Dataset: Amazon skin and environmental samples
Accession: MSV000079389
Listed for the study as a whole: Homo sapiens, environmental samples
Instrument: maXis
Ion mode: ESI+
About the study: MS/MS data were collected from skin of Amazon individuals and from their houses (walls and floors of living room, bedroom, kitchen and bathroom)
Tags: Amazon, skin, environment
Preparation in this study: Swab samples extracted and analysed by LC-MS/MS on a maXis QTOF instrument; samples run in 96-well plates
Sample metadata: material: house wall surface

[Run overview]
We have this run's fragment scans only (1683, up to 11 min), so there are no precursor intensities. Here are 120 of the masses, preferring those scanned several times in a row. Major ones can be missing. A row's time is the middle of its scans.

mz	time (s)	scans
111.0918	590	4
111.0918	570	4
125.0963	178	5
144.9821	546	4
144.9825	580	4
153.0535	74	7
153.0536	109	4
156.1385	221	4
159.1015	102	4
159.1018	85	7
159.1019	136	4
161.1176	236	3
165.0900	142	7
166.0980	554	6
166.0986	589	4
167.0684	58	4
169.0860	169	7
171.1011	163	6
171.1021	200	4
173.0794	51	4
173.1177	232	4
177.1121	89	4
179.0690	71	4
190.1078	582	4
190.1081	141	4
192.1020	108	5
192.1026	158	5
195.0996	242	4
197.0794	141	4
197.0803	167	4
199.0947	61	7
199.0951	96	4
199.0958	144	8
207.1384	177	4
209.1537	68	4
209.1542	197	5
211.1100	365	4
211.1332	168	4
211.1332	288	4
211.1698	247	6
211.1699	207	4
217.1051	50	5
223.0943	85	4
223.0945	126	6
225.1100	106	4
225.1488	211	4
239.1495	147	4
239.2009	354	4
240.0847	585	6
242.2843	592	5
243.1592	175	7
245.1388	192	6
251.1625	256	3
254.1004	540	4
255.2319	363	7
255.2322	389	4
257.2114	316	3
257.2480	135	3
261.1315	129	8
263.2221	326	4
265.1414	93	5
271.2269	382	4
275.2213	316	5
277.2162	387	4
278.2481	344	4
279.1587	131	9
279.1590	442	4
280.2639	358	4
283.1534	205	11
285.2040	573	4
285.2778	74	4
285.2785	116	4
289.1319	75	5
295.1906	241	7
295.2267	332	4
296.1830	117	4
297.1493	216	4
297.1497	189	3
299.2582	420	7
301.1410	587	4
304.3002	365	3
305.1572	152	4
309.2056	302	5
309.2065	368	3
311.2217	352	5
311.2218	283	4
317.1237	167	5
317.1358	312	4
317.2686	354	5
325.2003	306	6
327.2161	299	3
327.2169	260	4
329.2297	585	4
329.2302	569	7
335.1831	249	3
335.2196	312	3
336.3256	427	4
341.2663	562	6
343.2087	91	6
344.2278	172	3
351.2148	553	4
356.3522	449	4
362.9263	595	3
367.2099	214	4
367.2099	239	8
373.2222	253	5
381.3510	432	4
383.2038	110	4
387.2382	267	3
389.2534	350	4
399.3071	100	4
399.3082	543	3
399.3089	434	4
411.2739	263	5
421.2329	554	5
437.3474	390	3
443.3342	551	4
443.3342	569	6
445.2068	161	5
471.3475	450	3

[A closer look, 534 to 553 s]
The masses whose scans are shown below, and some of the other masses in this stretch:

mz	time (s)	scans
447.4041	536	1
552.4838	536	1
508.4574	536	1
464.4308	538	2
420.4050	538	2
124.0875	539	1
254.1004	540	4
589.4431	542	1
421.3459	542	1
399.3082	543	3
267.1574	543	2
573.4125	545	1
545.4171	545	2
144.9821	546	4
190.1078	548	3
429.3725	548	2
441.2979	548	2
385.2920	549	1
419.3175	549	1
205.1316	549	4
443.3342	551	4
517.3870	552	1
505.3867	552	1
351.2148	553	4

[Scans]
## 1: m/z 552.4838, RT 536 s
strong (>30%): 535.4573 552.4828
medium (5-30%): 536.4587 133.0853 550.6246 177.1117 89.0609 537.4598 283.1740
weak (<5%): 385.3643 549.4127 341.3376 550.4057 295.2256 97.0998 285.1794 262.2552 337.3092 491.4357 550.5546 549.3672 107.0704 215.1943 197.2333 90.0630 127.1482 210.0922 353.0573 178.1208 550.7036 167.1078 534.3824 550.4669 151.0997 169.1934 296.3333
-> Ion formula probably C30H66NO7+. This scan alone may not settle the call.
Chance of each structure for C30H62O7 [M+NH4]+: CCCCCCCCCCCCCCCCCCOCCOCCOCCOCCOCCOCCO: 24% | CCCCCCCCCCOCCOCCOCCOCCOCCOCCOCCCCCCCC: 6% | none of these: 70%
Peaks: 552.4828 = C30H66NO7+ (precursor) | 535.4573 = C30H63O7+ loss of NH3 | 283.1740 = C12H27O7+

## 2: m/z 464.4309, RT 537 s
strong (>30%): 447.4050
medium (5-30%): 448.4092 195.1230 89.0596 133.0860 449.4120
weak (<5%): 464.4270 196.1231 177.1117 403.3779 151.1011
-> [M+NH4]+ of C26H54O5; a weak lead is 2-[2-[2-(2-octadecoxyethoxy)ethoxy]ethoxy]ethanol, CCCCCCCCCCCCCCCCCCOCCOCCOCCOCCO or something close to it.
Peaks: 464.4270 = C26H58NO5+ (precursor) | 447.4050 = C26H55O5+ loss of NH3 | 195.1230 = C8H19O5+

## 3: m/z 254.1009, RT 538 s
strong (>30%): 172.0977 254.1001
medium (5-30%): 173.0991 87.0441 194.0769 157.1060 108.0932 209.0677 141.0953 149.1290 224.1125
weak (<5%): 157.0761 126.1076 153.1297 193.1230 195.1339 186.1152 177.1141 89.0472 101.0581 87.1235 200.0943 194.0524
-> Likely formula C10H17NO5 ([M+Na]+, ion C10H17NNaO5+). Likely class: Carboxylic acids and derivatives. This scan alone may not settle the call.
Chance of each structure for C10H17NO5 [M+Na]+: 2-[acetyl(2-acetyloxyethyl)amino]ethyl acetate, CC(=O)OCCN(CCOC(C)=O)C(C)=O: 25% | CC(=O)OC1CN2CCC(O)C2C(O)C1O: 5% | (2-acetamido-3-acetyloxy-2-methylpropyl) acetate, CC(=O)NC(C)(COC(C)=O)COC(C)=O: 3% | none of these: 67%
Peaks: 254.1001 = C10H17NNaO5+ (precursor) | 172.0977 = C8H14NO3+ loss of C2H3NaO2 | 87.0441 = C4H7O2+

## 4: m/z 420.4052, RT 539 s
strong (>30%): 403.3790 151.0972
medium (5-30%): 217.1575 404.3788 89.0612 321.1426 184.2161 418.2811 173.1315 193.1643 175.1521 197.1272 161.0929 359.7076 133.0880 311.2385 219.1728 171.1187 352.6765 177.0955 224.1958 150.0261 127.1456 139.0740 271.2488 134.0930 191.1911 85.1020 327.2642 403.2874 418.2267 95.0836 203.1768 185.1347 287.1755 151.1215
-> Likely formula C24H50O4 ([M+NH4]+, ion C24H54NO4+).
Chance of each structure for C24H50O4 [M+NH4]+: 2-[2-(2-octadecoxyethoxy)ethoxy]ethanol, CCCCCCCCCCCCCCCCCCOCCOCCOCCO: 38% | none of these: 62%
Peaks: 403.3790 = C24H51O4+ loss of NH3 | 151.0972 = C6H15O4+ | 85.1020 = C6H13+

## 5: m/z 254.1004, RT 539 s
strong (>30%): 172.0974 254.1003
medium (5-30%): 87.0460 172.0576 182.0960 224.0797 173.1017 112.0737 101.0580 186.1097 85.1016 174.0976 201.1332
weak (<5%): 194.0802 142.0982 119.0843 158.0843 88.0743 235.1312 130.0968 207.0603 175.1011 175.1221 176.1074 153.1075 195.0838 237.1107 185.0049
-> Likely formula C10H17NO5 ([M+Na]+, ion C10H17NNaO5+). This scan alone may not settle the call.
Chance of each structure for C10H17NO5 [M+Na]+: 2-[acetyl(2-acetyloxyethyl)amino]ethyl acetate, CC(=O)OCCN(CCOC(C)=O)C(C)=O: 28% | CC(=O)OC1CN2CCC(O)C2C(O)C1O: 5% | (2-acetamido-3-acetyloxy-2-methylpropyl) acetate, CC(=O)NC(C)(COC(C)=O)COC(C)=O: 4% | CC(=O)OC1CCN2CC(O)C(O)C(O)C12: 3% | none of these: 60%
Peaks: 254.1003 = C10H17NNaO5+ (precursor) | 194.0802 = C10H12NO3+ | 172.0974 = C8H14NO3+ loss of C2H3NaO2 | 172.0576 = C5H11NNaO4+ loss of C5H6O | 112.0737 = C4H11NNaO+ | 85.1016 = C6H13+

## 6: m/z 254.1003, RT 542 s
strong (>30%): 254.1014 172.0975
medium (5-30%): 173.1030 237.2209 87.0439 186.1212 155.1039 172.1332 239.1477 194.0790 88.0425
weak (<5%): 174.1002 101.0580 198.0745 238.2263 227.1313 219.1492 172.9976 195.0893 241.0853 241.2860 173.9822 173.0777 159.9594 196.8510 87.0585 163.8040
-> Likely formula C10H17NO5 ([M+Na]+, ion C10H17NNaO5+). Likely class: Carboxylic acids and derivatives. This scan alone may not settle the call.
Chance of each structure for C10H17NO5 [M+Na]+: 2-[acetyl(2-acetyloxyethyl)amino]ethyl acetate, CC(=O)OCCN(CCOC(C)=O)C(C)=O: 28% | CC(=O)OC1CN2CCC(O)C2C(O)C1O: 5% | (2-acetamido-3-acetyloxy-2-methylpropyl) acetate, CC(=O)NC(C)(COC(C)=O)COC(C)=O: 4% | CC(=O)OC1CCN2CC(O)C(O)C(O)C12: 3% | none of these: 60%
Peaks: 254.1014 = C10H17NNaO5+ (precursor) | 198.0745 = C7H13NNaO4+ loss of C3H4O | 194.0790 = C8H13NNaO3+ loss of C2H4O2 | 172.0975 = C8H14NO3+ loss of C2H3NaO2 | 155.1039 = C7H16NaO2+ loss of C3HNO3 | 87.0439 = C4H7O2+

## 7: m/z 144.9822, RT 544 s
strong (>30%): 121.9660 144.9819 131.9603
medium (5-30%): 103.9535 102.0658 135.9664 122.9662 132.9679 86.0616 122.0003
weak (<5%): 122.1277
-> Probably not a sample metabolite as such: iron adduct ion, FeC3H7NO2+.

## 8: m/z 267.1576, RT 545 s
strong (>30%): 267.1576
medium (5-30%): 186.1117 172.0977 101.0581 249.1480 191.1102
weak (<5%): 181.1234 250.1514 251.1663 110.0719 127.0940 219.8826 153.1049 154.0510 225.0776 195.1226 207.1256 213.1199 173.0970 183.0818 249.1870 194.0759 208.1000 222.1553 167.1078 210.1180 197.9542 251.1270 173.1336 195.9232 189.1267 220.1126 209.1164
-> Ion formula probably C15H23O4+. The call may need more than this one scan.

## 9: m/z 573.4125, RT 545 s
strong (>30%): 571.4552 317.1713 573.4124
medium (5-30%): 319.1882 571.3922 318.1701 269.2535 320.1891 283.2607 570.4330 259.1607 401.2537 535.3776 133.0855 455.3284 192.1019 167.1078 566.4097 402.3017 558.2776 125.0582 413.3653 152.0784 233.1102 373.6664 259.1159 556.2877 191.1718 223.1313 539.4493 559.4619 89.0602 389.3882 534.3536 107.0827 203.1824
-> Low-mass fragments fit 167.1078 C10H15O2+, 89.0602 C4H9O2+.

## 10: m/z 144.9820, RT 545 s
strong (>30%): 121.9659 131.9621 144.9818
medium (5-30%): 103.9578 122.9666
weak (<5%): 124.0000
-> Reads as inorganic or metal-containing ion.

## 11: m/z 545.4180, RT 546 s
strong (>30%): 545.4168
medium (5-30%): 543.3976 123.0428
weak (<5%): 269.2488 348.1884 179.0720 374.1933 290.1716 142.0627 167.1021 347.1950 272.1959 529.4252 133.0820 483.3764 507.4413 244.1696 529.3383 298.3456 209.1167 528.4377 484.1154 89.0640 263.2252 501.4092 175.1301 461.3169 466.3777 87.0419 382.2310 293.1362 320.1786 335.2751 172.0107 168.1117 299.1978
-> Ion formula probably C32H58NaO5+. The call may need more than this one scan.

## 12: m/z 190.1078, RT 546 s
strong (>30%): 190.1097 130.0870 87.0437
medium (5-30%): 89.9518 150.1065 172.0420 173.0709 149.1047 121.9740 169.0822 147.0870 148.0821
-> Losses from the precursor: C2H4O2 to 130.0870. Low-mass fragments fit 130.0870 C6H12NO2+, 87.0437 C4H7O2+. Ranked ion formulas (unconfirmed): C8H16NO4+ 0.38.

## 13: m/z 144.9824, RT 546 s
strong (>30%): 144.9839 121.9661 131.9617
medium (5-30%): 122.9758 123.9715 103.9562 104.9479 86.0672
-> Reads as inorganic or metal-containing ion.

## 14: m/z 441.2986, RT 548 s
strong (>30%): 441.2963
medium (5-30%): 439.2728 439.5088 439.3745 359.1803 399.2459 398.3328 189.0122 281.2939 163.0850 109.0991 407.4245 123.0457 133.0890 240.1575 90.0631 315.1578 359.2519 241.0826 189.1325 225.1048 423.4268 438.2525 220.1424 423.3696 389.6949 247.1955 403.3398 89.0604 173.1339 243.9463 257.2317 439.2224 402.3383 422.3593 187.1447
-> Ion formula probably C26H42NaO4+. Some main peaks are unassigned, so the spectrum may be mixed.

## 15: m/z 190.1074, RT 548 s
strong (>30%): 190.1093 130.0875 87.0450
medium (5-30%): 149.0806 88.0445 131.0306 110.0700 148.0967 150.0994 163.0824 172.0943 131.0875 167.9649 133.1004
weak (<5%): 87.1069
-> Losses from the precursor: C2H2O to 148.0967. Low-mass fragments fit 148.0967 C6H14NO3+, 133.1004 C10H13+, 87.0450 C4H7O2+.

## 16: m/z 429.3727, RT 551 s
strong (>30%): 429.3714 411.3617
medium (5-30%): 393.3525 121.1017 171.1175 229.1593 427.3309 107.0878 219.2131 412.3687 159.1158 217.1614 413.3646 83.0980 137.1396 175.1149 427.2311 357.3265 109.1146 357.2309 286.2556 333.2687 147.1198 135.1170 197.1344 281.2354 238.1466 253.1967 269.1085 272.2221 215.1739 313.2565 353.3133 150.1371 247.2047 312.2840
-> The ion is C29H49O2+.

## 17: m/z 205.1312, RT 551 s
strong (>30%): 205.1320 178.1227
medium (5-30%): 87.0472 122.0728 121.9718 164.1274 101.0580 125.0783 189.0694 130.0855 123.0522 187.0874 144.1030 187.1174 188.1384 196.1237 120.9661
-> Low-mass fragments fit 164.1274 C7H18NO3+, 144.1030 C7H14NO2+.

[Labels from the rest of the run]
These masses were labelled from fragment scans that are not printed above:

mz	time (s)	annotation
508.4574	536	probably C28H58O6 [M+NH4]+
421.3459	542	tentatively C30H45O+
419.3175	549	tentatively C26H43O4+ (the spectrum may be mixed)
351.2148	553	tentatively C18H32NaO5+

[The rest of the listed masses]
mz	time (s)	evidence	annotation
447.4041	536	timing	probably [M+H]+ of the molecule that gives 464.4308 (C26H54O5), usually a lab contaminant
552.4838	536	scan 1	tentatively C30H66NO7+
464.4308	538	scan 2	tentatively 2-[2-[2-(2-octadecoxyethoxy)ethoxy]ethoxy]ethanol or an isomer, C26H54O5 [M+NH4]+, usually a lab contaminant
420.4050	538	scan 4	probably C24H50O4 [M+NH4]+
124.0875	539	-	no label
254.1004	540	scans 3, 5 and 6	probably C10H17NO5 [M+Na]+
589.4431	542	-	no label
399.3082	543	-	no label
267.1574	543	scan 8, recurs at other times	tentatively C15H23O4+ (perhaps background, or a peak's tail)
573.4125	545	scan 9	no label
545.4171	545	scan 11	tentatively C32H58NaO5+
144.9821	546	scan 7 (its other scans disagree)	probably an iron adduct ion
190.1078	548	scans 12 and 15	no label
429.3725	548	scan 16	probably C29H49O2+
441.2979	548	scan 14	tentatively C26H42NaO4+ (the spectrum may be mixed)
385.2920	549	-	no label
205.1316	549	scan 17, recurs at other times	no label (perhaps background, or a peak's tail)
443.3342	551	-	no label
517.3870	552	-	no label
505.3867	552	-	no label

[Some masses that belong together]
- At 538 s, 2 masses probably come from one molecule, tentatively 2-[2-[2-(2-octadecoxyethoxy)ethoxy]ethoxy]ethanol or an isomer (C26H54O5), usually a lab contaminant: 464.4308 [M+NH4]+ and 447.4041 [M+H]+.